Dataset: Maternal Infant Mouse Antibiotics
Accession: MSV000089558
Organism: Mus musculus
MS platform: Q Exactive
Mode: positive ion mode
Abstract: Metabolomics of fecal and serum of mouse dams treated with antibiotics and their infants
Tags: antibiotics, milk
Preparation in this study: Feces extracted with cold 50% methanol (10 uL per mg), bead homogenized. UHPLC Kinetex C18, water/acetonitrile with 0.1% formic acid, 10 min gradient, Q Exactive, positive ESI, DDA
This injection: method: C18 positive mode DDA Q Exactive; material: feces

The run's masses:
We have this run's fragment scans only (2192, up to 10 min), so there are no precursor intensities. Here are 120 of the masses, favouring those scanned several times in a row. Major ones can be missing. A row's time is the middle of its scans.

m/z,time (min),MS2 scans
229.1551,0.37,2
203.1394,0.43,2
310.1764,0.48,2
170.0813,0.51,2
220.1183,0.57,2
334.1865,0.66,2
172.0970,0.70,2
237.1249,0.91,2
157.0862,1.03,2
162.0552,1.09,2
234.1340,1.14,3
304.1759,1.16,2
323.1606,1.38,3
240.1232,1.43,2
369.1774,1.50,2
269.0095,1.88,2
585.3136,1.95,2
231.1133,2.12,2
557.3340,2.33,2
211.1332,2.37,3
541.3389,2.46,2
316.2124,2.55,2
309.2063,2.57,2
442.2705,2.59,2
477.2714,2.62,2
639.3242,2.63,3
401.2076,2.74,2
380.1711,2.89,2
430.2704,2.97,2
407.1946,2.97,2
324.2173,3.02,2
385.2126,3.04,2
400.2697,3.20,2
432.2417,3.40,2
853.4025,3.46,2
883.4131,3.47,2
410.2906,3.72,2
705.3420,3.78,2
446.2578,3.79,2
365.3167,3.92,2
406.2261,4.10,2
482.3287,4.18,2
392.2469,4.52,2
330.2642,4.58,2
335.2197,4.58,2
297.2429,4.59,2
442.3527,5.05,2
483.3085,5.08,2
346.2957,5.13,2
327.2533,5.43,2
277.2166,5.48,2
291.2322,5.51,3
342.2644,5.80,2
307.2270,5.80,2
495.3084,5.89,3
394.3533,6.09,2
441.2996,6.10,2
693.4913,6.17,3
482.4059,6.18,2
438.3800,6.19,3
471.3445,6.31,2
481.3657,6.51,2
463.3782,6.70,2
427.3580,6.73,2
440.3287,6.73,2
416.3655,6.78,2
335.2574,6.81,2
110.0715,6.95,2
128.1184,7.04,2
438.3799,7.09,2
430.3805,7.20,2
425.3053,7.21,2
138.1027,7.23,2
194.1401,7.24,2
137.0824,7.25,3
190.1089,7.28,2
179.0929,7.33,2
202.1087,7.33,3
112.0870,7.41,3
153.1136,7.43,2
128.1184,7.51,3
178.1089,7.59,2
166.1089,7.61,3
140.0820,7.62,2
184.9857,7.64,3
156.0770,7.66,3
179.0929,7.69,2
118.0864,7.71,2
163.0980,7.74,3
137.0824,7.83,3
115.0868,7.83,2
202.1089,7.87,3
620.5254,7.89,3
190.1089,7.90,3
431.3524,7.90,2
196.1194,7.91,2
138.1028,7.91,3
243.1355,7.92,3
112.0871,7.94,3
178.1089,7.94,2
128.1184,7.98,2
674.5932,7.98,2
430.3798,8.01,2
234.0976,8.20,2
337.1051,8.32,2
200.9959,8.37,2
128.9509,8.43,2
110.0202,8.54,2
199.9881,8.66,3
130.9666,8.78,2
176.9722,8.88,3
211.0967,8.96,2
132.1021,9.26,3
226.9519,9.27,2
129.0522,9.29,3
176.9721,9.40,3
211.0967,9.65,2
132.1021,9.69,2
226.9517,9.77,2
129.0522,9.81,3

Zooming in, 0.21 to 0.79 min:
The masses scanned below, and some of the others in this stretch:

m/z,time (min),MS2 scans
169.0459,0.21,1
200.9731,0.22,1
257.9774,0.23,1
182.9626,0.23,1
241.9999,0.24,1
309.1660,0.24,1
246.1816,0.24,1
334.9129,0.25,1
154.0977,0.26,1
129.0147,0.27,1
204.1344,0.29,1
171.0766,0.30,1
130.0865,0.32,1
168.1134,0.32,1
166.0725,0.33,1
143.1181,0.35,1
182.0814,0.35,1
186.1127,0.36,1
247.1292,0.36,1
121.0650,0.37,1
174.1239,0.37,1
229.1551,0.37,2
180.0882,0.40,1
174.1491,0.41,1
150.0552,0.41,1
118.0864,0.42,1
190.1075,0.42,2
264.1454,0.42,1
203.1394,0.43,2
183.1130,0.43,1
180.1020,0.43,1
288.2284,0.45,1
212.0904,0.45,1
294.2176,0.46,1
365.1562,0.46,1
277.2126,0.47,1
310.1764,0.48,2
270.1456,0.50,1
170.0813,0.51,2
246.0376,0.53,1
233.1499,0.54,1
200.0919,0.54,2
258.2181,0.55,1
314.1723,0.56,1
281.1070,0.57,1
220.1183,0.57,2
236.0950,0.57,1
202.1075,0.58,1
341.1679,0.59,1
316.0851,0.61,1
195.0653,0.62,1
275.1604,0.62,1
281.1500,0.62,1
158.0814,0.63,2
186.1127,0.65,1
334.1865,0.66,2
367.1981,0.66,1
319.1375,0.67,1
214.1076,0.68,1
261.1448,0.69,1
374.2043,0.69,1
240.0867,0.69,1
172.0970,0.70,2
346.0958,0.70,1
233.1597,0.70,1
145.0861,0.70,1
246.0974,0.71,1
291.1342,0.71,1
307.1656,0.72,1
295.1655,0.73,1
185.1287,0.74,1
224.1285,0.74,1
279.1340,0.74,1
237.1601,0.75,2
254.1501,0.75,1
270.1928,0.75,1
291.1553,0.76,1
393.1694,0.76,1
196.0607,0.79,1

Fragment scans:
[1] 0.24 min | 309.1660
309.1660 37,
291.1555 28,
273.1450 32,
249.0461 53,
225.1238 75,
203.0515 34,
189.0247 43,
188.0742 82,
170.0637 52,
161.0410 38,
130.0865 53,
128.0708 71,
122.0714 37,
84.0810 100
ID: [M+H]+ of C12H24N2O7; best candidate, uncertain: fructosyl-lysine, NC(CCCCNCC(=O)C(O)C(O)C(O)CO)C(=O)O. Estimated probability 0.56.
Peak assignments:
- 84.0810 C5H10N+
- 128.0708 C6H10NO2+
- 130.0865 C6H12NO2+
- 225.1238 C11H17N2O3+
- 273.1450 C12H21N2O5+ loss of 2 H2O
- 291.1555 C12H23N2O6+ loss of H2O
- 309.1660 C12H25N2O7+ (precursor)
Possible structures for C12H24N2O7 [M+H]+ (probability):
- fructosyl-lysine, NC(CCCCNCC(=O)C(O)C(O)C(O)CO)C(=O)O (56%)
- NC(CCCCNCC1(O)OCC(O)C(O)C1O)C(=O)O (6%)
- e-Fructoselysine, NC(CCCCNCC1(O)OC(CO)C(O)C1O)C(=O)O (5%)
- not listed (33%)

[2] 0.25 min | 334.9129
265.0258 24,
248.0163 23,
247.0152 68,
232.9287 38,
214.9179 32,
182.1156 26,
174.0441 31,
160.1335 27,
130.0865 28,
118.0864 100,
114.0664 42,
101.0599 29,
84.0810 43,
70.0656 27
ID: Reads as inorganic or metal-containing ion. This scan alone may not settle the call. Estimated probability 0.66.

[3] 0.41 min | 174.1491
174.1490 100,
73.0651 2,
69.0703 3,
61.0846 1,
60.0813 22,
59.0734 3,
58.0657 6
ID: Ion C9H20NO2+, likely [M+H]+ of C9H19NO2; structure open. Estimated probability 0.73. Class: Carboxylic acids and derivatives.
Peak assignments:
- 58.0657 C3H8N+
- 60.0813 C3H10N+
- 69.0703 C5H9+
- 73.0651 C4H9O+
- 174.1490 C9H20NO2+ (precursor)
Possible structures for C9H19NO2 [M+H]+ (probability):
- 3-methyl-2-(trimethylammonio)pentanoate, CCC(C)C(C(=O)[O-])[N+](C)(C)C (18%)
- [(1S)-1-carboxy-3-methylbutyl]-trimethylazanium, CC(C)CC(C(=O)[O-])[N+](C)(C)C (11%)
- not listed (71%)

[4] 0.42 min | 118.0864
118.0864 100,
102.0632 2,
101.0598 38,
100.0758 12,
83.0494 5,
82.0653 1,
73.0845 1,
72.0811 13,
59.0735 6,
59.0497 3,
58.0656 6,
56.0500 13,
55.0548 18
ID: C5H11NO2, [M+H]+: 5-aminopentanoate or an isomer (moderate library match). NCCCCC(=O)O Could also be 3-Amino-2,2-dimethylpropanoic acid (CC(C)(CN)C(=O)O). Compound class: Carboxylic acids and derivatives.
Peak assignments:
- 55.0548 C4H7+ loss of CH5NO2
- 56.0500 C3H6N+ loss of C2H6O2
- 58.0656 C3H8N+ loss of C2H4O2
- 59.0497 C3H7O+ loss of C2H5NO
- 72.0811 C4H10N+ loss of CH2O2
- 82.0653 C5H8N+ loss of 2 H2O
- 83.0494 C5H7O+ loss of H2O + NH3
- 100.0758 C5H10NO+ loss of H2O
- 101.0598 C5H9O2+ loss of NH3
- 118.0864 C5H12NO2+ (precursor)

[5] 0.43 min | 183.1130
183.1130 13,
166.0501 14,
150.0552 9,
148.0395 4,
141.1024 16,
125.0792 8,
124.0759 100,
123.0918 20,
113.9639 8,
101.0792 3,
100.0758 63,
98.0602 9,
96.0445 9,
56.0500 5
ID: The ion is C9H15N2O2+. Estimated probability 0.97.
Peak assignments:
- 56.0500 C3H6N+
- 96.0445 C5H6NO+ loss of C4H9NO
- 98.0602 C5H8NO+ loss of C4H7NO
- 100.0758 C5H10NO+ loss of C4H5NO
- 123.0918 C7H11N2+ loss of C2H4O2
- 124.0759 C7H10NO+ loss of C2H5NO
- 141.1024 C7H13N2O+ loss of C2H2O
- 183.1130 C9H15N2O2+ (precursor)
Possible structures for C9H14N2O2 [M+H]+ (probability):
- CC(=O)NCCCN1CC=CC1=O (in silico) (9%)
- CC#CC(=O)NCCCNC(C)=O (in silico) (4%)
- not listed (87%)

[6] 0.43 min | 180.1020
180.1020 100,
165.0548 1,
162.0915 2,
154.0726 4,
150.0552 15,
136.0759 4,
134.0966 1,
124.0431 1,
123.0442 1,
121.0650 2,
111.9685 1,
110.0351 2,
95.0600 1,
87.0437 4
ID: The ion is C10H14NO2+. Estimated probability 1.00.
Peak assignments:
- 87.0437 C4H7O2+ loss of C6H7N
- 121.0650 C8H9O+ loss of C2H5NO
- 123.0442 C7H7O2+ loss of C3H7N
- 134.0966 C9H12N+ loss of CH2O2
- 136.0759 C8H10NO+ loss of C2H4O
- 150.0552 C8H8NO2+ loss of C2H6
- 162.0915 C10H12NO+ loss of H2O
- 180.1020 C10H14NO2+ (precursor)

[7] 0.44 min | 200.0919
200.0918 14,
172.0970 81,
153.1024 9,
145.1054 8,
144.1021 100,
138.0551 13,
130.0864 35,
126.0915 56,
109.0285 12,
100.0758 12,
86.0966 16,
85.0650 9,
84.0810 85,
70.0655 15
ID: The ion is C9H14NO4+. Estimated probability 0.99.
Peak assignments:
- 70.0655 C4H8N+
- 84.0810 C5H10N+
- 85.0650 C5H9O+
- 86.0966 C5H12N+
- 100.0758 C5H10NO+
- 109.0285 C6H5O2+ loss of C3H9NO2
- 126.0915 C7H12NO+ loss of C2H2O3
- 130.0864 C6H12NO2+ loss of C3H2O2
- 138.0551 C7H8NO2+ loss of C2H6O2
- 144.1021 C7H14NO2+ loss of C2O2
- 172.0970 C8H14NO3+ loss of CO
- 200.0918 C9H14NO4+ (precursor)

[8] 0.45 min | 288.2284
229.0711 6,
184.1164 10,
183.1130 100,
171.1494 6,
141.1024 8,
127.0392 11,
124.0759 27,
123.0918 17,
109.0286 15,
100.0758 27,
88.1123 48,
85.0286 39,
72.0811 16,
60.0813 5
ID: Low-mass fragments fit 171.1494 C9H19N2O+, 141.1024 C7H13N2O+, 124.0759 C7H10NO+, 100.0758 C5H10NO+, 88.1123 C5H14N+, 85.0286 C4H5O2+, 72.0811 C4H10N+, 60.0813 C3H10N+. Possible markers: 85.0286 (the acylcarnitine marker). Candidate ion formulas, none certain: C14H30N3O3+ 0.33.

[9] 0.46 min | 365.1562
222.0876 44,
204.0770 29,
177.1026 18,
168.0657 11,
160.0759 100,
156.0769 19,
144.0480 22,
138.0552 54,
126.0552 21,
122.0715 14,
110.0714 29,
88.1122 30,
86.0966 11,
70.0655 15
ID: Ion formula probably C14H25N2O9+. Estimated probability 0.53.
Peak assignments:
- 70.0655 C4H8N+
- 86.0966 C5H12N+
- 88.1122 C5H14N+
- 126.0552 C6H8NO2+
- 138.0552 C7H8NO2+
- 160.0759 C10H10NO+
- 168.0657 C8H10NO3+
- 177.1026 C10H13N2O+

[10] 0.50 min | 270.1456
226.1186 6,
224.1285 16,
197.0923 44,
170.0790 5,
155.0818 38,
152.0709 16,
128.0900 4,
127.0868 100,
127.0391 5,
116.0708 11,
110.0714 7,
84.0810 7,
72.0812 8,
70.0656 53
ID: Ion C12H20N3O4+, likely [M+H]+ of C12H19N3O4; structure open. Estimated probability 0.85. Class: Carboxylic acids and derivatives.
Peak assignments:
- 70.0656 C4H8N+
- 72.0812 C4H10N+
- 84.0810 C5H10N+
- 110.0714 C5H8N3+
- 116.0708 C5H10NO2+
- 127.0391 C6H7O3+
- 127.0868 C6H11N2O+
- 152.0709 C8H10NO2+
- 155.0818 C7H11N2O2+
- 197.0923 C9H13N2O3+ loss of C3H7NO
- 226.1186 C10H16N3O3+ loss of C2H4O
Possible structures for C12H19N3O4 [M+H]+ (probability):
- Gly-Pro-Pro, NCC(=O)N1CCCC1C(=O)N1CCCC1C(=O)O (39%)
- Pro-Gly-Pro, O=C(NCC(=O)N1CCCC1C(=O)O)C1CCCN1 (13%)
- not listed (48%)

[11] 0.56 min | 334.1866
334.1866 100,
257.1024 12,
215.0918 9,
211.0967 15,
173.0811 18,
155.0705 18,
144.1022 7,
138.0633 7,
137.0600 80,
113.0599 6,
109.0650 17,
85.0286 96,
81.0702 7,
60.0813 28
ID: Tentatively the lipid CAR 8:1;O3 (C15H27NO7, [M+H]+). Estimated probability 0.64.
Peak assignments:
- 60.0813 C3H10N+
- 81.0702 C6H9+
- 85.0286 C4H5O2+
- 109.0650 C7H9O+
- 113.0599 C6H9O2+
- 137.0600 C8H9O2+
- 144.1022 C7H14NO2+
- 155.0705 C8H11O3+
- 173.0811 C8H13O4+
- 215.0918 C10H15O5+
- 257.1024 C12H17O6+
- 334.1866 C15H28NO7+ (precursor)

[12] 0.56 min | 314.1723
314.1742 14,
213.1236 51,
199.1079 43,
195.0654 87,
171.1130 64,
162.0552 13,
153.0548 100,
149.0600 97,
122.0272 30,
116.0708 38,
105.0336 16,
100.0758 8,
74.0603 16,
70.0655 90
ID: Likely Thr-Pro-Pro, CC(O)C(N)C(=O)N1CCCC1C(=O)N1CCCC1C(=O)O or a close isomer (C14H23N3O5, [M+H]+). Estimated probability 0.74. Class: Polypeptides.
Peak assignments:
- 70.0655 C4H8N+
- 74.0603 C3H8NO+
- 100.0758 C5H10NO+
- 105.0336 C7H5O+
- 116.0708 C5H10NO2+
- 149.0600 C9H9O2+
- 153.0548 C8H9O3+
- 162.0552 C9H8NO2+
- 171.1130 C8H15N2O2+
- 195.0654 C10H11O4+
- 199.1079 C9H15N2O3+
- 213.1236 C10H17N2O3+
- 314.1742 C14H24N3O5+ (precursor)

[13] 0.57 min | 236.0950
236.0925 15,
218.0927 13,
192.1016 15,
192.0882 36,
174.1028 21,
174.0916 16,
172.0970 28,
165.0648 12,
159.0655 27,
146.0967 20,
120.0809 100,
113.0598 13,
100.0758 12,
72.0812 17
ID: Ion formula probably C9H18NO4S+. Estimated probability 0.68.
Peak assignments:
- 72.0812 C4H10N+
- 100.0758 C5H10NO+
- 113.0598 C6H9O2+
- 120.0809 C8H10N+
- 159.0655 C7H11O4+ loss of C2H7NS
- 172.0970 C8H14NO3+ loss of CH4OS
Possible structures for C9H17NO4S [M+H]+ (probability):
- CCCC(=O)NC(CCS(C)=O)C(=O)O (in silico) (12%)
- CC(C)C(=O)NC(CCS(C)=O)C(=O)O (in silico) (3%)
- not listed (85%)

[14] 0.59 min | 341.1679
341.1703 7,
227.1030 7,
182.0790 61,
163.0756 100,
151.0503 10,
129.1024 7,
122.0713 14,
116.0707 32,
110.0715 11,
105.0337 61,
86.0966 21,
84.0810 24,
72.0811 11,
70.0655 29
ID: Low-mass fragments fit 129.1024 C6H13N2O+, 122.0713 C6H8N3+, 116.0707 C5H10NO2+, 110.0715 C5H8N3+, 86.0966 C5H12N+, 84.0810 C5H10N+, 72.0811 C4H10N+, 70.0655 C4H8N+. Possible markers: 86.0966 (leucine or isoleucine immonium), 84.0810 (lysine or pipecolate immonium), 70.0655 (proline immonium).

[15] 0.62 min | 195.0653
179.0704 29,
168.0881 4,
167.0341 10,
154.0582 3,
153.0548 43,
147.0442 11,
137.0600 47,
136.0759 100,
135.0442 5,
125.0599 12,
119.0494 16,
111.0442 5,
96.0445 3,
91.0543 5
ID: Ion C10H11O4+, likely [M+H]+ of C10H10O4; structure open. Estimated probability 0.89.
Peak assignments:
- 91.0543 C7H7+
- 111.0442 C6H7O2+ loss of C4H4O2
- 119.0494 C8H7O+ loss of C2H4O3
- 125.0599 C7H9O2+ loss of C3H2O2
- 135.0442 C8H7O2+ loss of C2H4O2
- 137.0600 C8H9O2+ loss of C2H2O2
- 147.0442 C9H7O2+ loss of CH4O2
- 153.0548 C8H9O3+ loss of C2H2O
- 167.0341 C8H7O4+ loss of C2H4

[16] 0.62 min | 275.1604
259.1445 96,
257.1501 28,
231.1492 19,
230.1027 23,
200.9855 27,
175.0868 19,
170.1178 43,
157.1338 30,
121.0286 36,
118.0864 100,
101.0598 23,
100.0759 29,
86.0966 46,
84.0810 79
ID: Ion C12H23N2O5+, likely [M+H]+ of C12H22N2O5; structure open. Estimated probability 0.77. Class: Carboxylic acids and derivatives.
Peak assignments:
- 84.0810 C5H10N+
- 86.0966 C5H12N+
- 100.0759 C5H10NO+
- 101.0598 C5H9O2+
- 118.0864 C5H12NO2+
- 121.0286 C7H5O2+
- 157.1338 C8H17N2O+
- 170.1178 C9H16NO2+
- 175.0868 C10H11N2O+
- 230.1027 C10H16NO5+ loss of C2H7N
- 257.1501 C12H21N2O4+ loss of H2O

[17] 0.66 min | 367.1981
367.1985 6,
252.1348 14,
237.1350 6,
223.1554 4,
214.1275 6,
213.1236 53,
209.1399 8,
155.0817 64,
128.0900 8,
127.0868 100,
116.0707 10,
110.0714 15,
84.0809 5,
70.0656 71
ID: Tentatively NCC(=O)N1CCCC1C(=O)N1CCCC1C(=O)N1CCCC1C(=O)O or a related isomer (C17H26N4O5, [M+H]+). Estimated probability 0.63. Class: Polypeptides.
Peak assignments:
- 70.0656 C4H8N+
- 84.0809 C5H10N+
- 110.0714 C5H8N3+
- 116.0707 C5H10NO2+
- 127.0868 C6H11N2O+
- 155.0817 C7H11N2O2+
- 209.1399 C10H17N4O+
- 213.1236 C10H17N2O3+
- 223.1554 C11H19N4O+
- 237.1350 C11H17N4O2+
- 252.1348 C12H18N3O3+
- 367.1985 C17H27N4O5+ (precursor)

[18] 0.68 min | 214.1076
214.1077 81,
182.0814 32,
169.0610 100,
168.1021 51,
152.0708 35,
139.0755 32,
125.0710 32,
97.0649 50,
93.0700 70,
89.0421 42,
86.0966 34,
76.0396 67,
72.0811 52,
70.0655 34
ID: Ion C10H16NO4+, likely [M+H]+ of C10H15NO4; structure open. Estimated probability 0.88. Class: Carboxylic acids and derivatives.
Peak assignments:
- 70.0655 C4H8N+
- 72.0811 C4H10N+
- 76.0396 C2H6NO2+
- 86.0966 C5H12N+
- 93.0700 C7H9+
- 97.0649 C6H9O+
- 139.0755 C8H11O2+ loss of C2H5NO2
- 152.0708 C8H10NO2+ loss of C2H6O2
- 168.1021 C9H14NO2+ loss of CH2O2
- 182.0814 C9H12NO3+ loss of CH4O
- 214.1077 C10H16NO4+ (precursor)

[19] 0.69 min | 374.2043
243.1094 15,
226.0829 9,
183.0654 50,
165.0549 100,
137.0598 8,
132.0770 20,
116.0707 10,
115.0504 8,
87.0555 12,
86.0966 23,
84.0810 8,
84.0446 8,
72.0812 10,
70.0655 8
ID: Ion C15H28N5O6+, likely [M+H]+ of C15H27N5O6; structure open. This scan alone may not settle the call. Estimated probability 0.87.
Peak assignments:
- 70.0655 C4H8N+
- 72.0812 C4H10N+
- 84.0446 C4H6NO+
- 84.0810 C5H10N+
- 86.0966 C5H12N+
- 87.0555 C3H7N2O+
- 115.0504 C4H7N2O2+
- 116.0707 C5H10NO2+
- 132.0770 C4H10N3O2+
- 137.0598 C8H9O2+
- 165.0549 C9H9O3+
- 183.0654 C9H11O4+
- 226.0829 C9H12N3O4+
- 243.1094 C9H15N4O4+
Possible structures for C15H27N5O6 [M+H]+ (probability):
- Asn-Gln-Ile, CCC(C)C(NC(=O)C(CCC(N)=O)NC(=O)C(N)CC(N)=O)C(=O)O (7%)
- Asn-Gln-Leu, CC(C)CC(NC(=O)C(CCC(N)=O)NC(=O)C(N)CC(N)=O)C(=O)O (6%)
- not listed (87%)

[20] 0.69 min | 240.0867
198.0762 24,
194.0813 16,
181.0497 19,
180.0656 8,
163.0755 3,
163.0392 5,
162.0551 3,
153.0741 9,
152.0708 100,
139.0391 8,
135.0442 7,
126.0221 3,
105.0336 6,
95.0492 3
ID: Level 2: N-Acetyl-3-hydroxy-L-tyrosine | C11H13NO5 | [M+H]+ | CC(=O)NC(Cc1ccc(O)c(O)c1)C(=O)O. Belongs to Organic acids and derivatives / Carboxylic acids and derivatives.
Peak assignments:
- 135.0442 C8H7O2+
- 139.0391 C7H7O3+
- 152.0708 C8H10NO2+ loss of C3H4O3
- 162.0551 C9H8NO2+ loss of C2H6O3
- 163.0392 C9H7O3+ loss of C2H7NO2
- 180.0656 C9H10NO3+ loss of C2H4O2
- 181.0497 C9H9O4+ (*C(Cc1ccc(O)c(O)c1)C(=O)O)
- 194.0813 C10H12NO3+ loss of CH2O2
- 198.0762 C9H12NO4+ loss of C2H2O

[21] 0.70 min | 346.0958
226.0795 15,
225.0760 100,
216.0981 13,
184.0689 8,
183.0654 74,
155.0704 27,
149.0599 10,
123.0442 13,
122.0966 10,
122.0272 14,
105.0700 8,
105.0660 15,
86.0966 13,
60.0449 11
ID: Ion C14H20NO7S+, likely [M+H]+ of C14H19NO7S; structure open. Estimated probability 0.98.
Peak assignments:
- 60.0449 C2H6NO+
- 86.0966 C5H12N+
- 105.0700 C8H9+
- 122.0272 C3H8NO2S+
- 122.0966 C8H12N+
- 123.0442 C7H7O2+
- 149.0599 C9H9O2+
- 155.0704 C8H11O3+
- 183.0654 C9H11O4+
- 225.0760 C11H13O5+
Possible structures for C14H19NO7S [M+H]+ (probability):
- COc1cc(C(CC(=O)O)SCC(N)C(=O)O)cc(OC)c1O (in silico) (19%)
- not listed (81%)

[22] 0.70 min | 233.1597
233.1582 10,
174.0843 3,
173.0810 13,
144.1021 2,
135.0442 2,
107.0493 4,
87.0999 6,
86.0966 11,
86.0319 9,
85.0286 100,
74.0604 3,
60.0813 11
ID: Low-mass fragments fit 86.0966 C5H12N+, 60.0813 C3H10N+.

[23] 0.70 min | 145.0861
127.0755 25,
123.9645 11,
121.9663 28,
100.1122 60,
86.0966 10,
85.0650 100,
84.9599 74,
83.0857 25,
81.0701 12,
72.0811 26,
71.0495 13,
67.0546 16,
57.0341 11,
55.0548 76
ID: Neutral losses: H2O to 127.0755, C2H4O2 to 85.0650, CH2O2 + H2O to 81.0701. Low-mass fragments fit 127.0755 C7H11O2+, 85.0650 C5H9O+, 83.0857 C6H11+, 81.0701 C6H9+, 72.0811 C4H10N+, 71.0495 C4H7O+, 67.0546 C5H7+, 57.0341 C3H5O+, 55.0548 C4H7+.

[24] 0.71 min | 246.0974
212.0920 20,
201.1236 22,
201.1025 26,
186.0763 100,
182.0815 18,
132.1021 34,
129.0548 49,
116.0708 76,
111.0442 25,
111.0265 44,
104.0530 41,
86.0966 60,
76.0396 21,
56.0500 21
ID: Ion C10H16NO6+, likely [M+H]+ of C10H15NO6; structure open. Estimated probability 0.93. Class: Carboxylic acids and derivatives.
Peak assignments:
- 56.0500 C3H6N+
- 76.0396 C2H6NO2+
- 86.0966 C5H12N+
- 111.0442 C6H7O2+
- 116.0708 C5H10NO2+
- 129.0548 C6H9O3+
- 132.1021 C6H14NO2+
- 182.0815 C9H12NO3+ loss of CH2O2 + H2O
- 186.0763 C8H12NO4+ loss of C2H4O2

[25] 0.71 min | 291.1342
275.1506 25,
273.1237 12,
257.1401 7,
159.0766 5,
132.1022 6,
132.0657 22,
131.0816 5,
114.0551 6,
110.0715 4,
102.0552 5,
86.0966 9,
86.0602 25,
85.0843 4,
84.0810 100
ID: The ion is C15H19N2O4+. Estimated probability 0.98.
Peak assignments:
- 84.0810 C5H10N+
- 86.0602 C4H8NO+
- 86.0966 C5H12N+
- 102.0552 C4H8NO2+
- 114.0551 C5H8NO2+
- 131.0816 C5H11N2O2+
- 132.0657 C5H10NO3+
- 132.1022 C6H14NO2+
- 159.0766 C6H11N2O3+
- 273.1237 C15H17N2O3+ loss of H2O

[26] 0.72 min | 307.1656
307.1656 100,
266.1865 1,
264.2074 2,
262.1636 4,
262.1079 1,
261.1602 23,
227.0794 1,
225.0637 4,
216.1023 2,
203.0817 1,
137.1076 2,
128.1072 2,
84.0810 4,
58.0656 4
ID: The ion is C16H23N2O4+. Estimated probability 0.98.
Peak assignments:
- 58.0656 C3H8N+
- 84.0810 C5H10N+
- 128.1072 C7H14NO+
- 137.1076 C8H13N2+
- 203.0817 C11H11N2O2+
- 216.1023 C13H14NO2+ loss of C3H9NO2
- 261.1602 C15H21N2O2+ loss of CH2O2
- 307.1656 C16H23N2O4+ (precursor)

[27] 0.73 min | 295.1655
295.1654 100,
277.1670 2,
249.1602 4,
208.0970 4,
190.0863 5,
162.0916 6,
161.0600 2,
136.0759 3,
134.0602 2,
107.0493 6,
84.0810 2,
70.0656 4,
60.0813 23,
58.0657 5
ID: Ion C15H23N2O4+, likely [M]+ of C15H23N2O4; structure open. Estimated probability 0.92. Class: Carboxylic acids and derivatives.
Peak assignments:
- 58.0657 C3H8N+
- 60.0813 C3H10N+
- 70.0656 C4H8N+
- 84.0810 C5H10N+
- 107.0493 C7H7O+
- 134.0602 C8H8NO+
- 136.0759 C8H10NO+
- 161.0600 C10H9O2+
- 162.0916 C10H12NO+
- 190.0863 C11H12NO2+
- 208.0970 C11H14NO3+ loss of C4H9NO
- 249.1602 C14H21N2O2+ loss of CH2O2
- 295.1654 C15H23N2O4+ (precursor)
Possible structures for C15H23N2O4 [M]+ (probability):
- CC(C(=O)NC(Cc1ccc(O)cc1)C(=O)O)[N+](C)(C)C (in silico) (22%)
- not listed (78%)

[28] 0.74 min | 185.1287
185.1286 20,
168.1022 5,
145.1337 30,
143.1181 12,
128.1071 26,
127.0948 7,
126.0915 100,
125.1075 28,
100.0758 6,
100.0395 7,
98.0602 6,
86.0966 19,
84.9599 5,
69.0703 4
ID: The ion is C9H17N2O2+. This scan alone may not settle the call. Estimated probability 0.98.
Peak assignments:
- 86.0966 C5H12N+ loss of C4H5NO2
- 98.0602 C5H8NO+ loss of C4H9NO
- 100.0395 C4H6NO2+ loss of C5H11N
- 100.0758 C5H10NO+ loss of C4H7NO
- 125.1075 C7H13N2+ loss of C2H4O2
- 126.0915 C7H12NO+ loss of C2H5NO
- 128.1071 C7H14NO+ loss of C2H3NO
- 143.1181 C7H15N2O+ loss of C2H2O
- 168.1022 C9H14NO2+ loss of NH3
- 185.1286 C9H17N2O2+ (precursor)

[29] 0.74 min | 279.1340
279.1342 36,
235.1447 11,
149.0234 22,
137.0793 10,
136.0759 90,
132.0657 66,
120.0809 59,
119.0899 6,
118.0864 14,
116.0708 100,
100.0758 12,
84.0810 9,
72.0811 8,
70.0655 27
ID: Formula C14H18N2O4, ion [M+H]+. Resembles tyrosyl-proline (NC(Cc1ccc(O)cc1)C(=O)N1CCCC1C(=O)O) but not peak for peak; possibly an isomer. Belongs to Organic acids and derivatives > Carboxylic acids and derivatives.
Peak assignments:
- 70.0655 C4H8N+
- 72.0811 C4H10N+
- 84.0810 C5H10N+
- 116.0708 C5H10NO2+
- 120.0809 C8H10N+
- 136.0759 C8H10NO+
- 149.0234 C8H5O3+
- 279.1342 C14H19N2O4+ (precursor)

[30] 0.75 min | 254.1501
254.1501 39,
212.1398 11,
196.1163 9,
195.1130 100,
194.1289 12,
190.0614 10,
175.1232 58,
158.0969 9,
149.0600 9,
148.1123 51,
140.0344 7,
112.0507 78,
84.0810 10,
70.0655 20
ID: Ion formula probably C12H20N3O3+. Estimated probability 0.72.
Peak assignments:
- 70.0655 C4H8N+
- 84.0810 C5H10N+
- 112.0507 C4H6N3O+
- 140.0344 C6H6NO3+
- 148.1123 C10H14N+
- 149.0600 C9H9O2+
- 158.0969 C11H12N+
- 175.1232 C11H15N2+ loss of CH5NO3
- 194.1289 C10H16N3O+ loss of C2H4O2
- 195.1130 C10H15N2O2+ loss of C2H5NO
- 212.1398 C10H18N3O2+ loss of C2H2O
- 254.1501 C12H20N3O3+ (precursor)

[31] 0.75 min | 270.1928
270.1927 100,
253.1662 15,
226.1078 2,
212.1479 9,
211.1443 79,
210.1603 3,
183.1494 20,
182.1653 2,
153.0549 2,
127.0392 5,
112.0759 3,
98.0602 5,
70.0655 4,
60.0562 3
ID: Tentatively cyclo(L-Leu-Arg), CC(C)CC1NC(=O)C(CCCNC(=N)N)NC1=O or a related isomer (C12H23N5O2, [M+H]+). Estimated probability 0.51. Class: Carboxylic acids and derivatives.
Peak assignments:
- 70.0655 C4H8N+
- 98.0602 C5H8NO+
- 183.1494 C10H19N2O+ loss of C2H5N3O
- 211.1443 C11H19N2O2+ loss of CH5N3
- 253.1662 C12H21N4O2+ loss of NH3
- 270.1927 C12H24N5O2+ (precursor)
Possible structures for C12H23N5O2 [M+H]+ (probability):
- cyclo(L-Leu-Arg), CC(C)CC1NC(=O)C(CCCNC(=N)N)NC1=O (36%)
- CCC(C)C1NC(=O)C(CCCNC(=N)N)NC1=O (in silico) (8%)
- not listed (56%)

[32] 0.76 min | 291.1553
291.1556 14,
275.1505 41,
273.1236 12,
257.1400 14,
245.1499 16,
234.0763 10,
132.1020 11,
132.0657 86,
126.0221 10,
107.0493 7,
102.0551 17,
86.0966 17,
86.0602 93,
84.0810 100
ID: Ion C12H23N2O6+, likely [M+H]+ of C12H22N2O6; structure open. Estimated probability 1.00. Class: Carboxylic acids and derivatives.
Peak assignments:
- 84.0810 C5H10N+
- 86.0602 C4H8NO+
- 86.0966 C5H12N+
- 102.0551 C4H8NO2+
- 107.0493 C7H7O+
- 132.0657 C5H10NO3+
- 132.1020 C6H14NO2+
- 245.1499 C11H21N2O4+ loss of CH2O2
- 291.1556 C12H23N2O6+ (precursor)

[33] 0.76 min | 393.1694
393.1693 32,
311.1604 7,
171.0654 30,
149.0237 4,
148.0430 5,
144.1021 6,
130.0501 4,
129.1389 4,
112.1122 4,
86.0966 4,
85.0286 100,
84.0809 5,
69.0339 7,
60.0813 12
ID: Candidate ion formulas, none certain: C16H29N2O7S+ 0.54. Top candidate: [M+H]+ of C16H28N2O7S. Under C16H29N2O7S+: assigned ions: 311.1604 C15H23N2O5+, 171.0654 C8H11O4+, 148.0430 C5H10NO2S+, 144.1021 C7H14NO2+, 129.1389 C7H17N2+, 86.0966 C5H12N+, 85.0286 C4H5O2+, 84.0809 C5H10N+, 69.0339 C4H5O+, 60.0813 C3H10N+.

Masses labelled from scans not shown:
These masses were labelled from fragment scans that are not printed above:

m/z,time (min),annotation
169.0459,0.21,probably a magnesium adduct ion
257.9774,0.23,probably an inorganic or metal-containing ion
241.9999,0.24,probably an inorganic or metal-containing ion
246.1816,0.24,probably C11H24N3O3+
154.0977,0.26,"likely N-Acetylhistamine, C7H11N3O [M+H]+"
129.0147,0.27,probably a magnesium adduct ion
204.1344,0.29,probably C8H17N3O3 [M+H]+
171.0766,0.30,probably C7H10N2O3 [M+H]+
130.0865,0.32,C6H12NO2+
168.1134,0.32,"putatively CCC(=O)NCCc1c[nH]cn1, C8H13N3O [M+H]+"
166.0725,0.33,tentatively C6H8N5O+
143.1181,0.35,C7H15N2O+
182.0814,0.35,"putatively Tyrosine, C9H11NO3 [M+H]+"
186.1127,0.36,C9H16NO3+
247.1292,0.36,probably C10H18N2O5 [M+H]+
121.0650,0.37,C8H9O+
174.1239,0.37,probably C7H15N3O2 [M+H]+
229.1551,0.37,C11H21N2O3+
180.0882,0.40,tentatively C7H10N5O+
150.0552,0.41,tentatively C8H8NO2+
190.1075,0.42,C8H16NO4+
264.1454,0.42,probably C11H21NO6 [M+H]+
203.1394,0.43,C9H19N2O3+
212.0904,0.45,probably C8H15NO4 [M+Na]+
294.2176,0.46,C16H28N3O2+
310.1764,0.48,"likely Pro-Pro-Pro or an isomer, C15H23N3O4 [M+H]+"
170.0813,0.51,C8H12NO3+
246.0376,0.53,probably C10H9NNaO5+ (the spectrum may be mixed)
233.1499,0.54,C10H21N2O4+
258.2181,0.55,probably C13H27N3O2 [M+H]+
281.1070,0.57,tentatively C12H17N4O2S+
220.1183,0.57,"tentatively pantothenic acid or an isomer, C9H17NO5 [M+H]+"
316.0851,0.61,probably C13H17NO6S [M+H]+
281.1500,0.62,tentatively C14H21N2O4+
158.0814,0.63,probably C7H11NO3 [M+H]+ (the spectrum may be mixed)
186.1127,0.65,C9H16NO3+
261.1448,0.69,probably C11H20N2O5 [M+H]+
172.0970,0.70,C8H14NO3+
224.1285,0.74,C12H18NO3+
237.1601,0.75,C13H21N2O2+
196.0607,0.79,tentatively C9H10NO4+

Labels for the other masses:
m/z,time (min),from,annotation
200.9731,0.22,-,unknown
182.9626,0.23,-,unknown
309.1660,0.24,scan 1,"tentatively fructosyl-lysine, C12H24N2O7 [M+H]+"
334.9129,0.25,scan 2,probably an inorganic or metal-containing ion
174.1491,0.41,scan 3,probably C9H19NO2 [M+H]+
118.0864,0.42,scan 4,"tentatively 5-aminopentanoate or an isomer, C5H11NO2 [M+H]+"
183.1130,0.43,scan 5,C9H15N2O2+
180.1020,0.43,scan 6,C10H14NO2+
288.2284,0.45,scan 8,unknown
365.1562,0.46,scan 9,tentatively C14H25N2O9+
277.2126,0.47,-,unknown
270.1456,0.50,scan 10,probably C12H19N3O4 [M+H]+
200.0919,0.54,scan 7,C9H14NO4+
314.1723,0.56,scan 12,"likely Thr-Pro-Pro or an isomer, C14H23N3O5 [M+H]+"
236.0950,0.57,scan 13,tentatively C9H18NO4S+
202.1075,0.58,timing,probably [M+H-H2O]+ of the molecule that gives 220.1183 (tentatively pantothenic acid or an isomer)
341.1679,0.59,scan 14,unknown
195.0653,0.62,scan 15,probably C10H10O4 [M+H]+
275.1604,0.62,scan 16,probably C12H22N2O5 [M+H]+
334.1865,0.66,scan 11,"tentatively CAR 8:1;O3, C15H27NO7 [M+H]+"
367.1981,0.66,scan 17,"tentatively NCC(=O)N1CCCC1C(=O)N1CCCC1C(=O)N1CCCC1C(=O)O or an isomer, C17H26N4O5 [M+H]+"
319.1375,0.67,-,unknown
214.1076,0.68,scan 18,probably C10H15NO4 [M+H]+
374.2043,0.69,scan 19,probably C15H27N5O6 [M+H]+
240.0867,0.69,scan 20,"putatively N-Acetyl-3-hydroxy-L-tyrosine, C11H13NO5 [M+H]+"
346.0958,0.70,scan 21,probably C14H19NO7S [M+H]+
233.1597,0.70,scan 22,unknown
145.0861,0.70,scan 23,unknown
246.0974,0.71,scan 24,probably C10H15NO6 [M+H]+
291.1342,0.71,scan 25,C15H19N2O4+
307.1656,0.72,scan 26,C16H23N2O4+
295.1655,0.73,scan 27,probably C15H23N2O4 [M]+
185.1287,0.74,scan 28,probably C9H17N2O2+
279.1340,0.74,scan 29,"tentatively tyrosyl-proline or an isomer, C14H18N2O4 [M+H]+"
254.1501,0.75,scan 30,tentatively C12H20N3O3+
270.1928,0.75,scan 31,"tentatively cyclo(L-Leu-Arg) or an isomer, C12H23N5O2 [M+H]+"
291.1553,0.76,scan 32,probably C12H22N2O6 [M+H]+
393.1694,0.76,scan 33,unknown

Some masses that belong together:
- At 0.57 min, 2 masses probably come from one molecule, tentatively pantothenic acid or an isomer (C9H17NO5): 220.1183 [M+H]+ and 202.1075 [M+H-H2O]+.